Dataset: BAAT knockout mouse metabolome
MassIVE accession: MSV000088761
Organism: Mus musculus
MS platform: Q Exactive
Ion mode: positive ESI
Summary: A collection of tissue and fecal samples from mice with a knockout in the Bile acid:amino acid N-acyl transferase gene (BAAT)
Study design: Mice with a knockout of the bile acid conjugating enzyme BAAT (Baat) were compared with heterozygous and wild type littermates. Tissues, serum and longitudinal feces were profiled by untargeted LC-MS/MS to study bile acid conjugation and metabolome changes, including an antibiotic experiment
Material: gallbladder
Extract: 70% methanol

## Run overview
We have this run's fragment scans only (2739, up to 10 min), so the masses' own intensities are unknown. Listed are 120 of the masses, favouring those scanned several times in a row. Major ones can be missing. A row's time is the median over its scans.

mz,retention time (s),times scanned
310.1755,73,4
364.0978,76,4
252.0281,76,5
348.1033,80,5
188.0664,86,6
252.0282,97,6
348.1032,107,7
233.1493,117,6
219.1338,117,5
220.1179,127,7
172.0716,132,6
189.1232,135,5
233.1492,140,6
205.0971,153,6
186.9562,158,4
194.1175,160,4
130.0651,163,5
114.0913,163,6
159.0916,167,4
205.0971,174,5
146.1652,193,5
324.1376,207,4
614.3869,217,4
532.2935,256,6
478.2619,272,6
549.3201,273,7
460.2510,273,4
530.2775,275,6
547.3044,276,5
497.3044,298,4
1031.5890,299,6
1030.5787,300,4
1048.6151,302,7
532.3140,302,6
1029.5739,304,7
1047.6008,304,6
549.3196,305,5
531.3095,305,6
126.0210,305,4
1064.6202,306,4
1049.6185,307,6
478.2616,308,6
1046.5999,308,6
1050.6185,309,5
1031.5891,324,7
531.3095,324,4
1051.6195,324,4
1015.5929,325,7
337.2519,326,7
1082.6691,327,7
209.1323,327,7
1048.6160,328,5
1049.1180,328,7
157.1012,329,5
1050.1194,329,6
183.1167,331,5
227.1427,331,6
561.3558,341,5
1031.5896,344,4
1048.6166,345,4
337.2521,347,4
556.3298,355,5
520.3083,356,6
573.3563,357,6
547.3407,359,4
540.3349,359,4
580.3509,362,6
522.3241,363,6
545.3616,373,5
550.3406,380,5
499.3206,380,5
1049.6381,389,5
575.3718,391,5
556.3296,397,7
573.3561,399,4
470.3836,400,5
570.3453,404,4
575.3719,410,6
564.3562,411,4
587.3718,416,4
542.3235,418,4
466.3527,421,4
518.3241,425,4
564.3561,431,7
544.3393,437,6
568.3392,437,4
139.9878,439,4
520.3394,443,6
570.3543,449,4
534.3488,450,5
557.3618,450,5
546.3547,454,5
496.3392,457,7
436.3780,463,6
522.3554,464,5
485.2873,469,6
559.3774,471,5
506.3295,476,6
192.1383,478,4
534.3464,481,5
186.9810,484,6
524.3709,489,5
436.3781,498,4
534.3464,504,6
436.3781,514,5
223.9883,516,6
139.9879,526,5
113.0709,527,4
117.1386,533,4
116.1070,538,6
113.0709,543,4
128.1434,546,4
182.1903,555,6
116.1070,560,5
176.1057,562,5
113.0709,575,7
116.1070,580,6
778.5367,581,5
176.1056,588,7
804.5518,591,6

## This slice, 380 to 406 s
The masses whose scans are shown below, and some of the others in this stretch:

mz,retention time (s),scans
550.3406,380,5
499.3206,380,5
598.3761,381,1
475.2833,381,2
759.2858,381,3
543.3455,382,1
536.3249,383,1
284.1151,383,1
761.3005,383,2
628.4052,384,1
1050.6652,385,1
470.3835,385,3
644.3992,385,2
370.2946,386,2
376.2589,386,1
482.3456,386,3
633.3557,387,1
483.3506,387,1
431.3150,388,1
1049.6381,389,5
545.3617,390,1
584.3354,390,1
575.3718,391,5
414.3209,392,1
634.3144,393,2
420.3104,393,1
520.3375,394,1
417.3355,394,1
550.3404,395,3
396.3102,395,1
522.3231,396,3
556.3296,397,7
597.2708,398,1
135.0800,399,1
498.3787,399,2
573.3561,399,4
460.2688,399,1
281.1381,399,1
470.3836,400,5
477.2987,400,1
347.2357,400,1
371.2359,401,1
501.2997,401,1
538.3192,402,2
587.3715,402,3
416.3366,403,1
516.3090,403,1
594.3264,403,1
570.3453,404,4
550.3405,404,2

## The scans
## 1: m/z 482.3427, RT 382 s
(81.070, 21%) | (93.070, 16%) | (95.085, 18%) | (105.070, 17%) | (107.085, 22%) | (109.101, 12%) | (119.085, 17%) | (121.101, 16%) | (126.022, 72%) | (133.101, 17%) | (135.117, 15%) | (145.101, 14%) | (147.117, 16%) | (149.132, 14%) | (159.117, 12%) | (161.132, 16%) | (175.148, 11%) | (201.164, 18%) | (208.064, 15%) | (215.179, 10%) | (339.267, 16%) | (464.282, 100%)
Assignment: Fragments with one fitting formula: 161.132 C12H17+, 159.117 C12H15+, 149.132 C11H17+, 147.117 C11H15+, 145.101 C11H13+, 135.117 C10H15+, 133.101 C10H13+, 121.101 C9H13+, 119.085 C9H11+, 109.101 C8H13+, 107.085 C8H11+, 105.070 C8H9+, 95.085 C7H11+, 93.070 C7H9+, 81.070 C6H9+.

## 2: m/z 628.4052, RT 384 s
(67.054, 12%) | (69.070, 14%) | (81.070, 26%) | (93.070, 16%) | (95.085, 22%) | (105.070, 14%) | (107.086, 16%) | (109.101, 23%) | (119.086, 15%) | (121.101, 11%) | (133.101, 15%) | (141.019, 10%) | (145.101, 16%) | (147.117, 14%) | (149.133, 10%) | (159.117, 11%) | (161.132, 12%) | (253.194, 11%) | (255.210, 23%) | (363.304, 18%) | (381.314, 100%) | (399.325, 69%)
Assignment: C33H58NO10+; most likely C33H54O10 as [M+NH4]+. No structure assigned. Likely class: Steroids and steroid derivatives.
Peaks:
67.054 C5H7+
69.070 C5H9+
81.070 C6H9+
93.070 C7H9+
95.085 C7H11+
105.070 C8H9+
107.086 C8H11+
109.101 C8H13+
119.086 C9H11+
121.101 C9H13+
133.101 C10H13+
141.019 C6H5O4+
145.101 C11H13+
147.117 C11H15+
149.133 C11H17+
159.117 C12H15+
161.132 C12H17+
253.194 C19H25+
255.210 C19H27+
399.325 C27H43O2+

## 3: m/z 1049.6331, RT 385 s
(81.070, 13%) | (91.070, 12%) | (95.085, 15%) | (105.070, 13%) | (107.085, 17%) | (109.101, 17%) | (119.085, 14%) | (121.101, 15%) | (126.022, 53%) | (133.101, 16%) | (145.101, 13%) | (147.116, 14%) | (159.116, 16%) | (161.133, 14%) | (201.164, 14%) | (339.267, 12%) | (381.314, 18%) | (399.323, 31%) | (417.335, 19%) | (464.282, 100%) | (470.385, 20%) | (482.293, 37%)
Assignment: Fragments with one fitting formula: 161.133 C12H17+, 159.116 C12H15+, 147.116 C11H15+, 145.101 C11H13+, 133.101 C10H13+, 121.101 C9H13+, 119.085 C9H11+, 109.101 C8H13+, 107.085 C8H11+, 105.070 C8H9+, 95.085 C7H11+, 81.070 C6H9+.

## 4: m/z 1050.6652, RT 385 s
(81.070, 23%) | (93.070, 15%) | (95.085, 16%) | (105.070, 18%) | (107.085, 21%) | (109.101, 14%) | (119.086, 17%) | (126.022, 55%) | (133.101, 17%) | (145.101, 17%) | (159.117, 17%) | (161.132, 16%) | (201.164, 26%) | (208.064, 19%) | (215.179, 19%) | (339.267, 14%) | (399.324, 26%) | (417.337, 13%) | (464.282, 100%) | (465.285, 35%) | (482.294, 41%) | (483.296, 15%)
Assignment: Fragments with one fitting formula: 161.132 C12H17+, 159.117 C12H15+, 145.101 C11H13+, 133.101 C10H13+, 119.086 C9H11+, 109.101 C8H13+, 107.085 C8H11+, 105.070 C8H9+, 95.085 C7H11+, 93.070 C7H9+, 81.070 C6H9+.

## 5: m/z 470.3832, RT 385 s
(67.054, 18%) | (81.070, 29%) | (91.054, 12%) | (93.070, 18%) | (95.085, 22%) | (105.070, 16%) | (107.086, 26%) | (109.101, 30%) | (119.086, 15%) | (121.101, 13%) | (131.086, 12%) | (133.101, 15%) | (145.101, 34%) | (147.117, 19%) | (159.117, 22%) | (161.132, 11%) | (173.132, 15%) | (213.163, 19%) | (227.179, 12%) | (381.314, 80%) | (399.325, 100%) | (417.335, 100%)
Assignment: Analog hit: a known compound | CCC1C(O)C2C(CC(O)C3(C)C(C(C)CC(C)C(=O)O)CCC23)C2(C)CCC(O)CC12 | [M+NH4]+ | delta +2.0157 | +H2. That gives C27H48O5 ([M+NH4]+). Probably two more hydrogens (a reduced form); the site is not known. The link is tentative.
Peaks:
67.054 C5H7+
81.070 C6H9+
91.054 C7H7+
93.070 C7H9+
95.085 C7H11+
105.070 C8H9+
107.086 C8H11+
109.101 C8H13+
119.086 C9H11+
121.101 C9H13+
131.086 C10H11+
133.101 C10H13+
145.101 C11H13+
147.117 C11H15+
159.117 C12H15+
161.132 C12H17+
173.132 C13H17+
213.163 C16H21+
227.179 C17H23+
399.325 C27H43O2+
417.335 C27H45O3+ (loss of 2 H2O + NH3)

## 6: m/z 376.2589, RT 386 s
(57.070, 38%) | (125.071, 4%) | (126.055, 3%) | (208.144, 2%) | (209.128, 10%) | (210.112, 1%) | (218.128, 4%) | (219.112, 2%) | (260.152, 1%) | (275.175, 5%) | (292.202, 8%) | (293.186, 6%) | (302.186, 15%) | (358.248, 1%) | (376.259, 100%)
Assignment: [M+H]+ of C21H33N3O3, probably CC(C)(C)C(=O)Nc1cc(NC(=O)C(C)(C)C)cc(NC(=O)C(C)(C)C)c1. Likely class: Benzene and substituted derivatives.
Peaks:
57.070 C4H9+ (*C(C)(C)C)
125.071 C6H9N2O+
126.055 C6H8NO2+
208.144 C11H18N3O+
209.128 C11H17N2O2+
218.128 C12H16N3O+
219.112 C12H15N2O2+
275.175 C16H23N2O2+ (*c1cc(NC(=O)C(C)(C)C)cc(NC(=O)C(C)(C)C)c1)
292.202 C16H26N3O2+ (*Nc1cc(NC(=O)C(C)(C)C)cc(NC(=O)C(C)(C)C)c1)
293.186 C16H25N2O3+ (loss of C5H9N)
302.186 C17H24N3O2+ (loss of C4H10O)
376.259 C21H34N3O3+ (precursor)
Chance of each structure for C21H33N3O3 [M+H]+:
CC(C)(C)C(=O)Nc1cc(NC(=O)C(C)(C)C)cc(NC(=O)C(C)(C)C)c1: 0.75
none of these: 0.25

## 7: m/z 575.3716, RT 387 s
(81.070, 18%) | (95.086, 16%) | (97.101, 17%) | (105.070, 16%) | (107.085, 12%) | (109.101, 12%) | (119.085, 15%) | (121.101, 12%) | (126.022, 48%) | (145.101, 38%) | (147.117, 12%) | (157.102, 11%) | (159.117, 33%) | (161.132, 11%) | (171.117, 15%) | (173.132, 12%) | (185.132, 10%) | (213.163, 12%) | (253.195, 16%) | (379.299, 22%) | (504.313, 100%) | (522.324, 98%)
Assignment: Tentatively CC(CCCC(C)C1CCC2C3C(O)CC4CC(O)CCC4(C)C3CC(O)C12C)C(=O)NCCS(=O)(=O)O or a related isomer (C29H51NO7S, [M+NH4]+). Likely class: Steroids and steroid derivatives.
Peaks:
81.070 C6H9+
95.086 C7H11+
97.101 C7H13+
105.070 C8H9+
107.085 C8H11+
109.101 C8H13+
119.085 C9H11+
121.101 C9H13+
126.022 C2H8NO3S+
145.101 C11H13+
147.117 C11H15+
157.102 C12H13+
159.117 C12H15+
161.132 C12H17+
171.117 C13H15+
173.132 C13H17+
185.132 C14H17+
213.163 C16H21+
253.195 C19H25+
504.313 C29H46NO4S+
522.324 C29H48NO5S+ (loss of 2 H2O + NH3)
Chance of each structure for C29H51NO7S [M+NH4]+:
CC(CCCC(C)C1CCC2C3C(O)CC4CC(O)CCC4(C)C3CC(O)C12C)C(=O)NCCS(=O)(=O)O: 0.27
CC(CCCC(C)C1CCC2C3C(O)CC4CC(O)CC(O)C4(C)C3CCC12C)C(=O)NCCS(=O)(=O)O: 0.03
none of these: 0.70

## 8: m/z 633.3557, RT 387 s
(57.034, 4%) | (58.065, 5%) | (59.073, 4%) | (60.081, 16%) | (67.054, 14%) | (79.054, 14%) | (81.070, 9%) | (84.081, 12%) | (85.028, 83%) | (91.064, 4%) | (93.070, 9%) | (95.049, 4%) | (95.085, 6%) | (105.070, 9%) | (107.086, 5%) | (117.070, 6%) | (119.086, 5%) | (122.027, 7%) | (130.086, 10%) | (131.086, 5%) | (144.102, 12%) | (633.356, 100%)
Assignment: Candidate ion formulas, none certain: C34H53N2O7S+, score 0.29. Fragments with one fitting formula: 144.102 C7H14NO2+, 131.086 C10H11+, 130.086 C6H12NO2+, 119.086 C9H11+, 117.070 C9H9+, 107.086 C8H11+, 105.070 C8H9+, 95.085 C7H11+, 93.070 C7H9+, 85.028 C4H5O2+, 84.081 C5H10N+, 81.070 C6H9+, 79.054 C6H7+, 67.054 C5H7+, 60.081 C3H10N+, 58.065 C3H8N+. Possible markers: 85.028 (the acylcarnitine marker).

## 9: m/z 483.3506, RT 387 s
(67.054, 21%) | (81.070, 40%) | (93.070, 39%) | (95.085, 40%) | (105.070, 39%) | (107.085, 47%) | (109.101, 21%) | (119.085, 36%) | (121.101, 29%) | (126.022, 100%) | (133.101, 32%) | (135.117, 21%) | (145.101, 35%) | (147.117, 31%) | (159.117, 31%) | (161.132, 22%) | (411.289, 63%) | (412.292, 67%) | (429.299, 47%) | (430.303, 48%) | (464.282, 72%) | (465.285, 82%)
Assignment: C27H48NO6+; most likely C27H44O6 as [M+NH4]+. No structure assigned. Likely class: Steroids and steroid derivatives. The selected precursor is its M+1 isotope peak.

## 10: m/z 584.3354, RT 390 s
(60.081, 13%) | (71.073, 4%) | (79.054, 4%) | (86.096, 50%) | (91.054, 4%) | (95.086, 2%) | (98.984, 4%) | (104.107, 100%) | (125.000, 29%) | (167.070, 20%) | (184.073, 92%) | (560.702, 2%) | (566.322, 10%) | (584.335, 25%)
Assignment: Ion formula probably C30H51NO8P+. Likely class: Glycerophospholipids.
Peaks:
60.081 C3H10N+
86.096 C5H12N+
91.054 C7H7+
98.984 H4O4P+
104.107 C5H14NO+
125.000 C2H6O4P+
167.070 C9H11O3+
184.073 C5H15NO4P+
566.322 C30H49NO7P+ (loss of H2O)
584.335 C30H51NO8P+ (precursor)

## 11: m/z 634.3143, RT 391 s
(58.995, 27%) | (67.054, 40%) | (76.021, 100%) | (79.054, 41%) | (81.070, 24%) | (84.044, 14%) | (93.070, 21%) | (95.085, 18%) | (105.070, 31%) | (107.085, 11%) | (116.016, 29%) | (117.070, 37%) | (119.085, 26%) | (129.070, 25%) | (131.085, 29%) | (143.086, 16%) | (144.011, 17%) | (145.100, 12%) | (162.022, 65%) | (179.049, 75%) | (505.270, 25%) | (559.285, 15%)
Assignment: C32H48N3O8S+; most likely C32H47N3O8S as [M+H]+. No structure assigned. Likely class: Carboxylic acids and derivatives.
Peaks:
58.995 C2H3S+
67.054 C5H7+
76.021 C2H6NS+
79.054 C6H7+
81.070 C6H9+
84.044 C4H6NO+
93.070 C7H9+
95.085 C7H11+
105.070 C8H9+
107.085 C8H11+
116.016 C4H6NOS+
117.070 C9H9+
119.085 C9H11+
129.070 C10H9+
131.085 C10H11+
143.086 C11H11+
144.011 C5H6NO2S+
145.100 C11H13+
162.022 C5H8NO3S+
505.270 C30H37N2O5+
Chance of each structure for C32H47N3O8S [M+H]+:
CCCCCCC(CCC=CC=CC=CC=CC=CC=CC(=O)O)NC(CCC(=O)NC(CS)C(=O)NCC(=O)O)C(=O)O: 0.07
CCCCCCCCCC=CC=CC=C(C=CC=CC=CC(=O)O)NC(CCC(=O)NC(CS)C(=O)NCC(=O)O)C(=O)O: 0.06
CCCCCCC(CCC=CC=CC=CC=CC=CC=CC(=O)O)N(CC(=O)O)C(=O)C(CS)NC(=O)CCC(N)C(=O)O: 0.05
CCCCCCCCCC=CC=CC=C(C=CC=CC=CC(=O)O)N(CC(=O)O)C(=O)C(CS)NC(=O)CCC(N)C(=O)O: 0.03
none of these: 0.79

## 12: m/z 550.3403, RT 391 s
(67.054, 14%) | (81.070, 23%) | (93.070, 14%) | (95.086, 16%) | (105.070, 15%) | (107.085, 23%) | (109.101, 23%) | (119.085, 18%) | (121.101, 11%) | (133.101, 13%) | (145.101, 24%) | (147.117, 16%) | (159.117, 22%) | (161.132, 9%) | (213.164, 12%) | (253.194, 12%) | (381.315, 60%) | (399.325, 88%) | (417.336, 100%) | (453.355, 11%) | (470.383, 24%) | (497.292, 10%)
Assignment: The ion is C27H52NO8S+. Likely class: Steroids and steroid derivatives.
Peaks:
67.054 C5H7+
81.070 C6H9+
93.070 C7H9+
95.086 C7H11+
105.070 C8H9+
107.085 C8H11+
109.101 C8H13+
119.085 C9H11+
121.101 C9H13+
133.101 C10H13+
145.101 C11H13+
147.117 C11H15+
159.117 C12H15+
161.132 C12H17+
213.164 C16H21+
253.194 C19H25+
453.355 C27H49O5+ (loss of H3NO3S)
470.383 C27H52NO5+ (loss of SO3)
497.292 C27H45O6S+ (loss of 2 H2O + NH3)

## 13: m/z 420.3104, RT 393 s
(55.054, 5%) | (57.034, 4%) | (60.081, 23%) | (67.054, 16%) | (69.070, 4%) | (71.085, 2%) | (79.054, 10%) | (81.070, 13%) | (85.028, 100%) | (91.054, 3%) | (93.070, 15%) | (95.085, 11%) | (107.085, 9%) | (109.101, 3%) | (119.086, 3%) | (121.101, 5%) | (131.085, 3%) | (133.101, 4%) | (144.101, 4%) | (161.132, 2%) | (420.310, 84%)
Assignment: Tentatively the lipid CAR 18:4 (C25H41NO4, [M+H]+).
Peaks:
55.054 C4H7+
60.081 C3H10N+
67.054 C5H7+
69.070 C5H9+
79.054 C6H7+
81.070 C6H9+
85.028 C4H5O2+
93.070 C7H9+
95.085 C7H11+
107.085 C8H11+
121.101 C9H13+
144.101 C7H14NO2+
420.310 C25H42NO4+ (precursor)

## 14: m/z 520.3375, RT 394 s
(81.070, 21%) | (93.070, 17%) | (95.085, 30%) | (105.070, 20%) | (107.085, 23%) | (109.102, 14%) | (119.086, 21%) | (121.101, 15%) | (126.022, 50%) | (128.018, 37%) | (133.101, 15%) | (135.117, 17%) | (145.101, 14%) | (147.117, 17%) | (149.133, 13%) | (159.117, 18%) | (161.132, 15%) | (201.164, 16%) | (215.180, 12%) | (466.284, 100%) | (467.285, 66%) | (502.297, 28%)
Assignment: Fragments with one fitting formula: 161.132 C12H17+, 159.117 C12H15+, 149.133 C11H17+, 147.117 C11H15+, 145.101 C11H13+, 135.117 C10H15+, 133.101 C10H13+, 121.101 C9H13+, 119.086 C9H11+, 109.102 C8H13+, 107.085 C8H11+, 105.070 C8H9+, 95.085 C7H11+, 93.070 C7H9+, 81.070 C6H9+.

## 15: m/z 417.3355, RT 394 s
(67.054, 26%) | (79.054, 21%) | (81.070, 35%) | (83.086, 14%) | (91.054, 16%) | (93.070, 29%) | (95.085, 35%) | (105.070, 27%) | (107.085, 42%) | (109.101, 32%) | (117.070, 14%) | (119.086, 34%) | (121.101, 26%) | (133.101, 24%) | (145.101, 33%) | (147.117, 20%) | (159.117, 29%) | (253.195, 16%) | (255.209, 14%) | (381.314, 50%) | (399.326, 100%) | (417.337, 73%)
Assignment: The ion is C27H45O3+. Likely class: Steroids and steroid derivatives.
Peaks:
67.054 C5H7+
79.054 C6H7+
81.070 C6H9+
83.086 C6H11+
91.054 C7H7+
93.070 C7H9+
95.085 C7H11+
105.070 C8H9+
107.085 C8H11+
109.101 C8H13+
117.070 C9H9+
119.086 C9H11+
121.101 C9H13+
133.101 C10H13+
145.101 C11H13+
147.117 C11H15+
159.117 C12H15+
381.314 C27H41O+ (loss of 2 H2O)
399.326 C27H43O2+ (loss of H2O)
417.337 C27H45O3+ (precursor)

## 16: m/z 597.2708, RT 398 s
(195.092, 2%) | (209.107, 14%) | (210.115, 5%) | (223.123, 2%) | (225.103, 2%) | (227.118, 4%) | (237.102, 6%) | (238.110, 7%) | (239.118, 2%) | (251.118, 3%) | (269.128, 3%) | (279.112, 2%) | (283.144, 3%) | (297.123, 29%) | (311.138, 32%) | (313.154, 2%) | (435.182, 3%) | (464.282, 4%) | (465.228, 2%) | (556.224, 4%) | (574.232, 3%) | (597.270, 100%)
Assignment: C34H37N4O6+; most likely C34H36N4O6 as [M+H]+. No structure assigned. Likely class: Tetrapyrroles and derivatives. A better scan would help confirm this.
Peaks:
195.092 C13H11N2+
209.107 C14H13N2+
210.115 C14H14N2+•
223.123 C15H15N2+
225.103 C14H13N2O+
227.118 C14H15N2O+
237.102 C15H13N2O+
238.110 C15H14N2O+•
239.118 C15H15N2O+
251.118 C16H15N2O+
269.128 C16H17N2O2+
279.112 C17H15N2O2+
283.144 C17H19N2O2+
297.123 C17H17N2O3+
311.138 C18H19N2O3+
313.154 C18H21N2O3+
435.182 C27H23N4O2+
464.282 C32H36N2O+•
465.228 C29H29N4O2+
597.270 C34H37N4O6+ (precursor)

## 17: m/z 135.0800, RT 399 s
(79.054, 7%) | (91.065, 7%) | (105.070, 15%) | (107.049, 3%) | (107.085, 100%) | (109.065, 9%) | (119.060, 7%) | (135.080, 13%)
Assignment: C9H11O+; most likely C9H10O as [M+H]+. No structure assigned. Likely class: Benzene and substituted derivatives.
Peaks:
79.054 C6H7+ (loss of C3H4O)
105.070 C8H9+ (loss of CH2O)
107.085 C8H11+ (loss of CO)
109.065 C7H9O+ (loss of C2H2)
135.080 C9H11O+ (precursor)
Chance of each structure for C9H10O [M+H]+:
3,4-Dimethylbenzaldehyde, Cc1ccc(C=O)cc1C: 0.15
2,4-Dimethylbenzaldehyde, Cc1ccc(C=O)c(C)c1: 0.07
3,5-Dimethylbenzaldehyde, Cc1cc(C)cc(C=O)c1: 0.04
none of these: 0.74

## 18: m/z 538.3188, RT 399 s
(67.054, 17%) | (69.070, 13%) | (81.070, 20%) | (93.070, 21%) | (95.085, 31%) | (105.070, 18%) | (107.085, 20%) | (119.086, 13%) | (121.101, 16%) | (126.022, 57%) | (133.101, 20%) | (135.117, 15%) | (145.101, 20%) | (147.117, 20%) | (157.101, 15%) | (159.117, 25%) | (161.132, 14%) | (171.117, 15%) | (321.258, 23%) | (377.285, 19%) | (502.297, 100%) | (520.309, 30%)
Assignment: The ion is C29H48NO6S+. Likely class: Steroids and steroid derivatives.
Peaks:
67.054 C5H7+
69.070 C5H9+
81.070 C6H9+
93.070 C7H9+
95.085 C7H11+
105.070 C8H9+
107.085 C8H11+
119.086 C9H11+
121.101 C9H13+
126.022 C2H8NO3S+
133.101 C10H13+
135.117 C10H15+
145.101 C11H13+
147.117 C11H15+
157.101 C12H13+
159.117 C12H15+
161.132 C12H17+
171.117 C13H15+
321.258 C24H33+
377.285 C27H37O+
502.297 C29H44NO4S+ (loss of 2 H2O)
520.309 C29H46NO5S+ (loss of H2O)

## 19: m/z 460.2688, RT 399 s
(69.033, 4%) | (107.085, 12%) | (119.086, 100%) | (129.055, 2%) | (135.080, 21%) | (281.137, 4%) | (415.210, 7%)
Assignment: Ion formula probably C26H38NO6+. A better scan would help confirm this.
Peaks:
69.033 C4H5O+
107.085 C8H11+
119.086 C9H11+
135.080 C9H11O+
415.210 C24H31O6+ (loss of C2H7N)

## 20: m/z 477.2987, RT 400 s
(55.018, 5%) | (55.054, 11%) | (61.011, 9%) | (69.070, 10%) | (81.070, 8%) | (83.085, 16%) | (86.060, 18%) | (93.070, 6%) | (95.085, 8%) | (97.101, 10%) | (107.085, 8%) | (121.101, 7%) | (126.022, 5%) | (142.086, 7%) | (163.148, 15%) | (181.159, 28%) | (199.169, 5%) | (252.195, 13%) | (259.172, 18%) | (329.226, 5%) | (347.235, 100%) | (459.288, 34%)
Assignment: Candidate ion formulas, none certain: C23H45N2O6S+, score 0.44. Losses from the precursor: H2O to 459.288. Fragments with one fitting formula: 163.148 C12H19+, 142.086 C7H12NO2+, 121.101 C9H13+, 107.085 C8H11+, 97.101 C7H13+, 95.085 C7H11+, 93.070 C7H9+, 86.060 C4H8NO+, 83.085 C6H11+, 81.070 C6H9+, 69.070 C5H9+, 55.054 C4H7+, 55.018 C3H3O+.

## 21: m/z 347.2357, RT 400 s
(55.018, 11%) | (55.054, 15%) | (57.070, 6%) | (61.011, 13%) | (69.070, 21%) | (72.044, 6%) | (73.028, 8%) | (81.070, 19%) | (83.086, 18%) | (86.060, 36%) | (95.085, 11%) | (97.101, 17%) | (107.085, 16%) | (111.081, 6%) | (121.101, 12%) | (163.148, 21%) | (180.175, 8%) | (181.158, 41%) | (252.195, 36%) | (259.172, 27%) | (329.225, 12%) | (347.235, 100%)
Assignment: Candidate ion formulas, none certain: C17H35N2O3S+, score 0.53. Top candidate: [M+H]+ of C17H34N2O3S. Under C17H35N2O3S+: fragments: 329.225 C17H33N2O2S+, 259.172 C14H27O2S+, 252.195 C15H26NO2+, 181.158 C12H21O+, 180.175 C12H22N+, 163.148 C12H19+, 121.101 C9H13+, 111.081 C7H11O+, 107.085 C8H11+, 97.101 C7H13+, 95.085 C7H11+, 86.060 C4H8NO+, 83.086 C6H11+, 81.070 C6H9+, 73.028 C3H5O2+, 72.044 C3H6NO+, 69.070 C5H9+, 61.011 C2H5S+, 57.070 C4H9+, 55.054 C4H7+, 55.018 C3H3O+. Losses from the precursor: H2O to 329.225.

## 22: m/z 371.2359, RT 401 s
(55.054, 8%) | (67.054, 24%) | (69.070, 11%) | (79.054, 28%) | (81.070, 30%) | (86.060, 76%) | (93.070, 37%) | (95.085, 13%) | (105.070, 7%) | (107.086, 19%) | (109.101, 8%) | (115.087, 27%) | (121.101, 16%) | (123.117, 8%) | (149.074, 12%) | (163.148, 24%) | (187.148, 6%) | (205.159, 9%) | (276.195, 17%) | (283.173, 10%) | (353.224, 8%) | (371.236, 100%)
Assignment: Ion formula probably C19H35N2O3S+.
Peaks:
55.054 C4H7+
67.054 C5H7+
69.070 C5H9+
79.054 C6H7+
81.070 C6H9+
86.060 C4H8NO+
93.070 C7H9+
95.085 C7H11+
105.070 C8H9+
107.086 C8H11+
109.101 C8H13+
115.087 C5H11N2O+
121.101 C9H13+
123.117 C9H15+
149.074 C5H13N2OS+
163.148 C12H19+
187.148 C14H19+
205.159 C14H21O+
276.195 C17H26NO2+
283.173 C16H27O2S+ (loss of C3H8N2O)
371.236 C19H35N2O3S+ (precursor)

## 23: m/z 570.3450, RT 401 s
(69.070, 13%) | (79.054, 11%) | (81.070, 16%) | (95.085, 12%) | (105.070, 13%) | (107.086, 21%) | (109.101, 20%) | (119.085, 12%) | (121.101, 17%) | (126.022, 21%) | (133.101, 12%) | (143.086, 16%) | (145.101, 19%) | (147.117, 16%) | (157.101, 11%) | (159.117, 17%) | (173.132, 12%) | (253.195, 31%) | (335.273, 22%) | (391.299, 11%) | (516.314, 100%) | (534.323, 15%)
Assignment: C30H52NO7S+; most likely C30H51NO7S as [M+H]+. No structure assigned. Likely class: Steroids and steroid derivatives.
Peaks:
69.070 C5H9+
79.054 C6H7+
81.070 C6H9+
95.085 C7H11+
105.070 C8H9+
107.086 C8H11+
109.101 C8H13+
119.085 C9H11+
121.101 C9H13+
126.022 C2H8NO3S+
133.101 C10H13+
143.086 C11H11+
145.101 C11H13+
147.117 C11H15+
157.101 C12H13+
159.117 C12H15+
173.132 C13H17+
253.195 C19H25+
391.299 C28H39O+
516.314 C30H46NO4S+ (loss of 3 H2O)
534.323 C30H48NO5S+ (loss of 2 H2O)

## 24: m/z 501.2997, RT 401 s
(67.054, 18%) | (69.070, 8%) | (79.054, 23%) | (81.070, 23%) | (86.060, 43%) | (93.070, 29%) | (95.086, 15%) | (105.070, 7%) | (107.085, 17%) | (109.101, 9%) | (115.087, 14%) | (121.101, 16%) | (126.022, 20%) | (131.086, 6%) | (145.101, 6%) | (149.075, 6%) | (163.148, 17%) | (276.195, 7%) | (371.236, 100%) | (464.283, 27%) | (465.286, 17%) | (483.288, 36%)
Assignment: Ion formula probably C25H45N2O6S+.
Peaks:
67.054 C5H7+
69.070 C5H9+
79.054 C6H7+
81.070 C6H9+
86.060 C4H8NO+
93.070 C7H9+
95.086 C7H11+
105.070 C8H9+
107.085 C8H11+
109.101 C8H13+
115.087 C5H11N2O+
121.101 C9H13+
126.022 C2H8NO3S+
131.086 C10H11+
145.101 C11H13+
149.075 C5H13N2OS+
163.148 C12H19+
276.195 C17H26NO2+
371.236 C19H35N2O3S+
483.288 C25H43N2O5S+ (loss of H2O)
Chance of each structure for C25H44N2O6S [M+H]+:
CCCCCC=CCC=CCC(O)CC(=O)SCCNC(=O)CCNC(=O)C(O)C(C)(C)CO (in silico): 0.11
none of these: 0.89

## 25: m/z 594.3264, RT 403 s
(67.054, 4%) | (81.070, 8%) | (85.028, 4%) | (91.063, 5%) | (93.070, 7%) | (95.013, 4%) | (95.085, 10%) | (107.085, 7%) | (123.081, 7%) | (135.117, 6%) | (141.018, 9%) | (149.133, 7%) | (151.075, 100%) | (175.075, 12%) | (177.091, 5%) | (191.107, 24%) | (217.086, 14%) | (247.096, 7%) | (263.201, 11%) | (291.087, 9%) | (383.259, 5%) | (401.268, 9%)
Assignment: C31H48NO10+; most likely C31H44O10 as [M+NH4]+. No structure assigned.
Peaks:
67.054 C5H7+
81.070 C6H9+
93.070 C7H9+
95.085 C7H11+
107.085 C8H11+
123.081 C8H11O+
135.117 C10H15+
141.018 C6H5O4+
149.133 C11H17+
151.075 C9H11O2+
175.075 C11H11O2+
177.091 C11H13O2+
191.107 C12H15O2+
217.086 C13H13O3+
247.096 C14H15O4+
263.201 C17H27O2+
291.087 C15H15O6+
383.259 C25H35O3+
401.268 C25H37O4+

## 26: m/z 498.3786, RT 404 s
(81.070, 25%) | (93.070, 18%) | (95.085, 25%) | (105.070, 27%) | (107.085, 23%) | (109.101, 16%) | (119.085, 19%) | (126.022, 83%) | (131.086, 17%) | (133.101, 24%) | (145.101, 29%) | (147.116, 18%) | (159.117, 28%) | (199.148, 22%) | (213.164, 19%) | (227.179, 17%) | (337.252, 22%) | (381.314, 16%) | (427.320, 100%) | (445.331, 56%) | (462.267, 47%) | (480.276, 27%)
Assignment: C28H52NO6+; most likely C28H48O6 as [M+NH4]+. No structure assigned. Likely class: Steroids and steroid derivatives.
Peaks:
81.070 C6H9+
93.070 C7H9+
95.085 C7H11+
105.070 C8H9+
107.085 C8H11+
109.101 C8H13+
119.085 C9H11+
131.086 C10H11+
133.101 C10H13+
145.101 C11H13+
147.116 C11H15+
159.117 C12H15+
199.148 C15H19+
213.164 C16H21+
227.179 C17H23+
381.314 C27H41O+
427.320 C28H43O3+
445.331 C28H45O4+ (loss of 2 H2O + NH3)
Chance of each structure for C28H48O6 [M+NH4]+:
COC(=O)C(CO)CCCC(C)C1CCC2C3C(O)CC4CC(O)CCC4(C)C3CC(O)C12C: 0.08
CC(C)C(CCC(C)C1CCC2C3C(O)CC4CC(O)C(O)CC4(C)C3CC(O)C12C)C(=O)O: 0.07
CC(CCC(C)(O)C(C)C(=O)O)C1CCC2C3C(O)CC4CC(O)CCC4(C)C3CC(O)C12C: 0.06
none of these: 0.79

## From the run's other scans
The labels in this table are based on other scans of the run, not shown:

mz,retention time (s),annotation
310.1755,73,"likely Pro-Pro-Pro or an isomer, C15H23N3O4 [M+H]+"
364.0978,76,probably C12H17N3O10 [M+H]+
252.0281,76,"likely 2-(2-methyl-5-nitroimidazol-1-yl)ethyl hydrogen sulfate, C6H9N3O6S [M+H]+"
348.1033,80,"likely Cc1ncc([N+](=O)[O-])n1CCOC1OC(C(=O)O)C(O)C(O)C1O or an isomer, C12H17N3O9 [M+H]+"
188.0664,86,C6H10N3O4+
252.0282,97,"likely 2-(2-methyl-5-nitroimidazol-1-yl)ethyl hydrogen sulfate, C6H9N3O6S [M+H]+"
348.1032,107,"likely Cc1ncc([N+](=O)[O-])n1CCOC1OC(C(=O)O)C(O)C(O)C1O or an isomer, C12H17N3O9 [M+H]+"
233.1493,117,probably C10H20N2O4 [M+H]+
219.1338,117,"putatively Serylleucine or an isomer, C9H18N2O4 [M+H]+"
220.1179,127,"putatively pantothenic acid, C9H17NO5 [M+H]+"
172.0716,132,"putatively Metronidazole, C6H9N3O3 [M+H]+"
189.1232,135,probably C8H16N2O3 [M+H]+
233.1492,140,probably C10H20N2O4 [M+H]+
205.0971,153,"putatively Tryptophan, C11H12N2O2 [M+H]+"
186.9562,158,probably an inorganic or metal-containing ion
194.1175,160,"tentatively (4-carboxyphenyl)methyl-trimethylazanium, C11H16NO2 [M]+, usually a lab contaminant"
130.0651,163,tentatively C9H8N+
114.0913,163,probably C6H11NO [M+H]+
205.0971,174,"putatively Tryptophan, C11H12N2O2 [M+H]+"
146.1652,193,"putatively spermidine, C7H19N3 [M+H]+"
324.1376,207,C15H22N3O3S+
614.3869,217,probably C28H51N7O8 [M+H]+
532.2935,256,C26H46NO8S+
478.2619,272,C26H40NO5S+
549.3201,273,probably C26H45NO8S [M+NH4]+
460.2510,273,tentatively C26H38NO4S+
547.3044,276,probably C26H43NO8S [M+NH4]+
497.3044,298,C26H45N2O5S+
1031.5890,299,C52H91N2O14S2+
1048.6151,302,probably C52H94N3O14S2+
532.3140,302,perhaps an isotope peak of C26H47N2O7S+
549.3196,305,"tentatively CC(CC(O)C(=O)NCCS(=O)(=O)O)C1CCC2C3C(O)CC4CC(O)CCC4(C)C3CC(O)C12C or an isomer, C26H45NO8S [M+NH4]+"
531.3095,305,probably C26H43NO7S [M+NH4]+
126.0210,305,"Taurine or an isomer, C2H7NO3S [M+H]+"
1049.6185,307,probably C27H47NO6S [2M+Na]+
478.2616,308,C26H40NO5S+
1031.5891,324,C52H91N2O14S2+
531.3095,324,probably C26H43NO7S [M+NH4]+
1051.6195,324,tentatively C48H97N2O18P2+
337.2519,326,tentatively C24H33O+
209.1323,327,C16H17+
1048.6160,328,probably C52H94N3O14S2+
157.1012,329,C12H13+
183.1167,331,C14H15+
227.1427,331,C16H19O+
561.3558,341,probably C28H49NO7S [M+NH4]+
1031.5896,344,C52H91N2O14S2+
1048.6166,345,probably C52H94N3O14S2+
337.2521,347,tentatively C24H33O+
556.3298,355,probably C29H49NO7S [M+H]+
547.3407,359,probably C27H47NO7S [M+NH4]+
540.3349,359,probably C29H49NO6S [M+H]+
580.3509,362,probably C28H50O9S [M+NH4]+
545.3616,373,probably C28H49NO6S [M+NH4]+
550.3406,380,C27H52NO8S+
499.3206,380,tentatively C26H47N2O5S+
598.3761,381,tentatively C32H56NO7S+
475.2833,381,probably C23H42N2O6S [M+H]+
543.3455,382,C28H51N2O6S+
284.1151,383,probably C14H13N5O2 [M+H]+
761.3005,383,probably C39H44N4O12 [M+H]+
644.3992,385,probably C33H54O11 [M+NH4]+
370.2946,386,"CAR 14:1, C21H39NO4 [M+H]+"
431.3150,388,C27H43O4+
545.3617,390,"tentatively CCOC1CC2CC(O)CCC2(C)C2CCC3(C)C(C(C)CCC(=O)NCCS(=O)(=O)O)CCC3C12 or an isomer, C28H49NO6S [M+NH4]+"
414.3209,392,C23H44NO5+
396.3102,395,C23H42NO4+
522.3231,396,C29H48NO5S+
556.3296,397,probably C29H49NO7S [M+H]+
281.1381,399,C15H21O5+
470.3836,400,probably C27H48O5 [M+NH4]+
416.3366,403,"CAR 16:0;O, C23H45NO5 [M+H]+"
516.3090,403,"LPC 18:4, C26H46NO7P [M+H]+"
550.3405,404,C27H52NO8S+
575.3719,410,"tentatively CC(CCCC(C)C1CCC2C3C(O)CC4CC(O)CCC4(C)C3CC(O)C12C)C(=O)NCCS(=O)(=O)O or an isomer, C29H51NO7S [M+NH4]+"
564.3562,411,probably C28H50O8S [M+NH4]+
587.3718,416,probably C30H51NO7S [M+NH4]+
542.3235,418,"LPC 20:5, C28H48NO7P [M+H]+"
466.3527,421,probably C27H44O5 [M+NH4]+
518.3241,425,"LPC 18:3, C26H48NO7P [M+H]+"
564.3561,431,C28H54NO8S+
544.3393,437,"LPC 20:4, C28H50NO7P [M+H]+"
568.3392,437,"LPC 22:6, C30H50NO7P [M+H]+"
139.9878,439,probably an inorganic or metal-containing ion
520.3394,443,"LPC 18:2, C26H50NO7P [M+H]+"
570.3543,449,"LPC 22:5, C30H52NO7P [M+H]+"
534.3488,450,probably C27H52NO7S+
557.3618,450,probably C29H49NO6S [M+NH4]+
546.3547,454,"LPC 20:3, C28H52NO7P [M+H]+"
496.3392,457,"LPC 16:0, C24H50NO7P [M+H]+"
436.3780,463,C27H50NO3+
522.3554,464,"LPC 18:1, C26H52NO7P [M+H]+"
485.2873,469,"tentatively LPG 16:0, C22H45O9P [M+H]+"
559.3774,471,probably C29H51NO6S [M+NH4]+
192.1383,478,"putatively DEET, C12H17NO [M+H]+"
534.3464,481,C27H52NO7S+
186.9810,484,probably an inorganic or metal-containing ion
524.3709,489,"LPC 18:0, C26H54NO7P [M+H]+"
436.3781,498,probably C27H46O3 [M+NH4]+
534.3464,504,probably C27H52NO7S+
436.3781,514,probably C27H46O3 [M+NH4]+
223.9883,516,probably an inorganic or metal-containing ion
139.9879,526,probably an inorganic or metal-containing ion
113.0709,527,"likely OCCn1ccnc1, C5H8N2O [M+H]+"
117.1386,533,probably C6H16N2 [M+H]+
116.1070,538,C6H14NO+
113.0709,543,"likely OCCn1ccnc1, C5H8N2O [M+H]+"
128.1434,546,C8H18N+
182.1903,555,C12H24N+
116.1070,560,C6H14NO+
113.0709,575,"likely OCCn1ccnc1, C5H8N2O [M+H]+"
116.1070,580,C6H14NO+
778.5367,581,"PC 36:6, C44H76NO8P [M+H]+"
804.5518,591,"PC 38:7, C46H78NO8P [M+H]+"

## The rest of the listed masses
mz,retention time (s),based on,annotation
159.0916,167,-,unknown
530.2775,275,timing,probably [M+H]+ of the molecule that gives 547.3044 (C26H43NO8S)
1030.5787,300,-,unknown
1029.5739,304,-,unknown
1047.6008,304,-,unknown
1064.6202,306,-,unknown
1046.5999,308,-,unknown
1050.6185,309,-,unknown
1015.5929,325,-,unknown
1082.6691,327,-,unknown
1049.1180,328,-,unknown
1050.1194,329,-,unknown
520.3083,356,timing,probably [M+H-2H2O]+ of the molecule that gives 556.3298 (C29H49NO7S)
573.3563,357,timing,probably [M+NH4]+ of the molecule that gives 556.3298 (C29H49NO7S)
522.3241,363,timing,probably [M+H-H2O]+ of the molecule that gives 540.3349 (C29H49NO6S)
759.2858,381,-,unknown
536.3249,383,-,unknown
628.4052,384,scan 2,probably C33H54O10 [M+NH4]+
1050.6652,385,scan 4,unknown
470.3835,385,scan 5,probably C27H48O5 [M+NH4]+
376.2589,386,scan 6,"likely CC(C)(C)C(=O)Nc1cc(NC(=O)C(C)(C)C)cc(NC(=O)C(C)(C)C)c1, C21H33N3O3 [M+H]+, usually a lab contaminant"
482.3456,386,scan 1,unknown
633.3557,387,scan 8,unknown
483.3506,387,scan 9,perhaps an isotope peak of C27H48NO6+
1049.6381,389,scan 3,unknown
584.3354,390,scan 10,tentatively C30H51NO8P+
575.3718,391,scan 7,"tentatively CC(CCCC(C)C1CCC2C3C(O)CC4CC(O)CCC4(C)C3CC(O)C12C)C(=O)NCCS(=O)(=O)O or an isomer, C29H51NO7S [M+NH4]+"
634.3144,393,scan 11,probably C32H47N3O8S [M+H]+
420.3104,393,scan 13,"tentatively CAR 18:4, C25H41NO4 [M+H]+"
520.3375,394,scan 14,unknown
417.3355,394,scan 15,C27H45O3+
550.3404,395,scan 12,C27H52NO8S+
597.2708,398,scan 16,probably C34H36N4O6 [M+H]+
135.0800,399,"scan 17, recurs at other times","probably C9H10O [M+H]+ (perhaps background, or a peak's tail)"
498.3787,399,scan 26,probably C28H48O6 [M+NH4]+
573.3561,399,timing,probably [M+NH4]+ of the molecule that gives 556.3296 (C29H49NO7S)
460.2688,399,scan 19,tentatively C26H38NO6+
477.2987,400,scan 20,unknown
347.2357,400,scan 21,unknown
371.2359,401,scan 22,tentatively C19H35N2O3S+
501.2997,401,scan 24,tentatively C25H45N2O6S+
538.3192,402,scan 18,C29H48NO6S+
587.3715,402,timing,probably [M+NH4]+ of the molecule that gives 570.3453 (C30H51NO7S)
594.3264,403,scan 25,probably C31H44O10 [M+NH4]+
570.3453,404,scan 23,probably C30H51NO7S [M+H]+
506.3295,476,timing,probably [M+H-2H2O]+ of the molecule that gives 559.3774 (C29H51NO6S)
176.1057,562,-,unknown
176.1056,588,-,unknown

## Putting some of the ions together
- At 276 s, 2 masses probably come from one molecule, C26H43NO8S: 547.3044 [M+NH4]+ and 530.2775 [M+H]+.
- At 355 s, 3 masses probably come from one molecule, C29H49NO7S: 556.3298 [M+H]+, 573.3563 [M+NH4]+ and 520.3083 [M+H-2H2O]+.
- At 359 s, 2 masses probably come from one molecule, C29H49NO6S: 540.3349 [M+H]+ and 522.3241 [M+H-H2O]+.
- At 397 s, 2 masses probably come from one molecule, C29H49NO7S: 556.3296 [M+H]+ and 573.3561 [M+NH4]+.
- At 404 s, 2 masses probably come from one molecule, C30H51NO7S: 570.3453 [M+H]+ and 587.3715 [M+NH4]+.
- At 471 s, 2 masses probably come from one molecule, C29H51NO6S: 559.3774 [M+NH4]+ and 506.3295 [M+H-2H2O]+.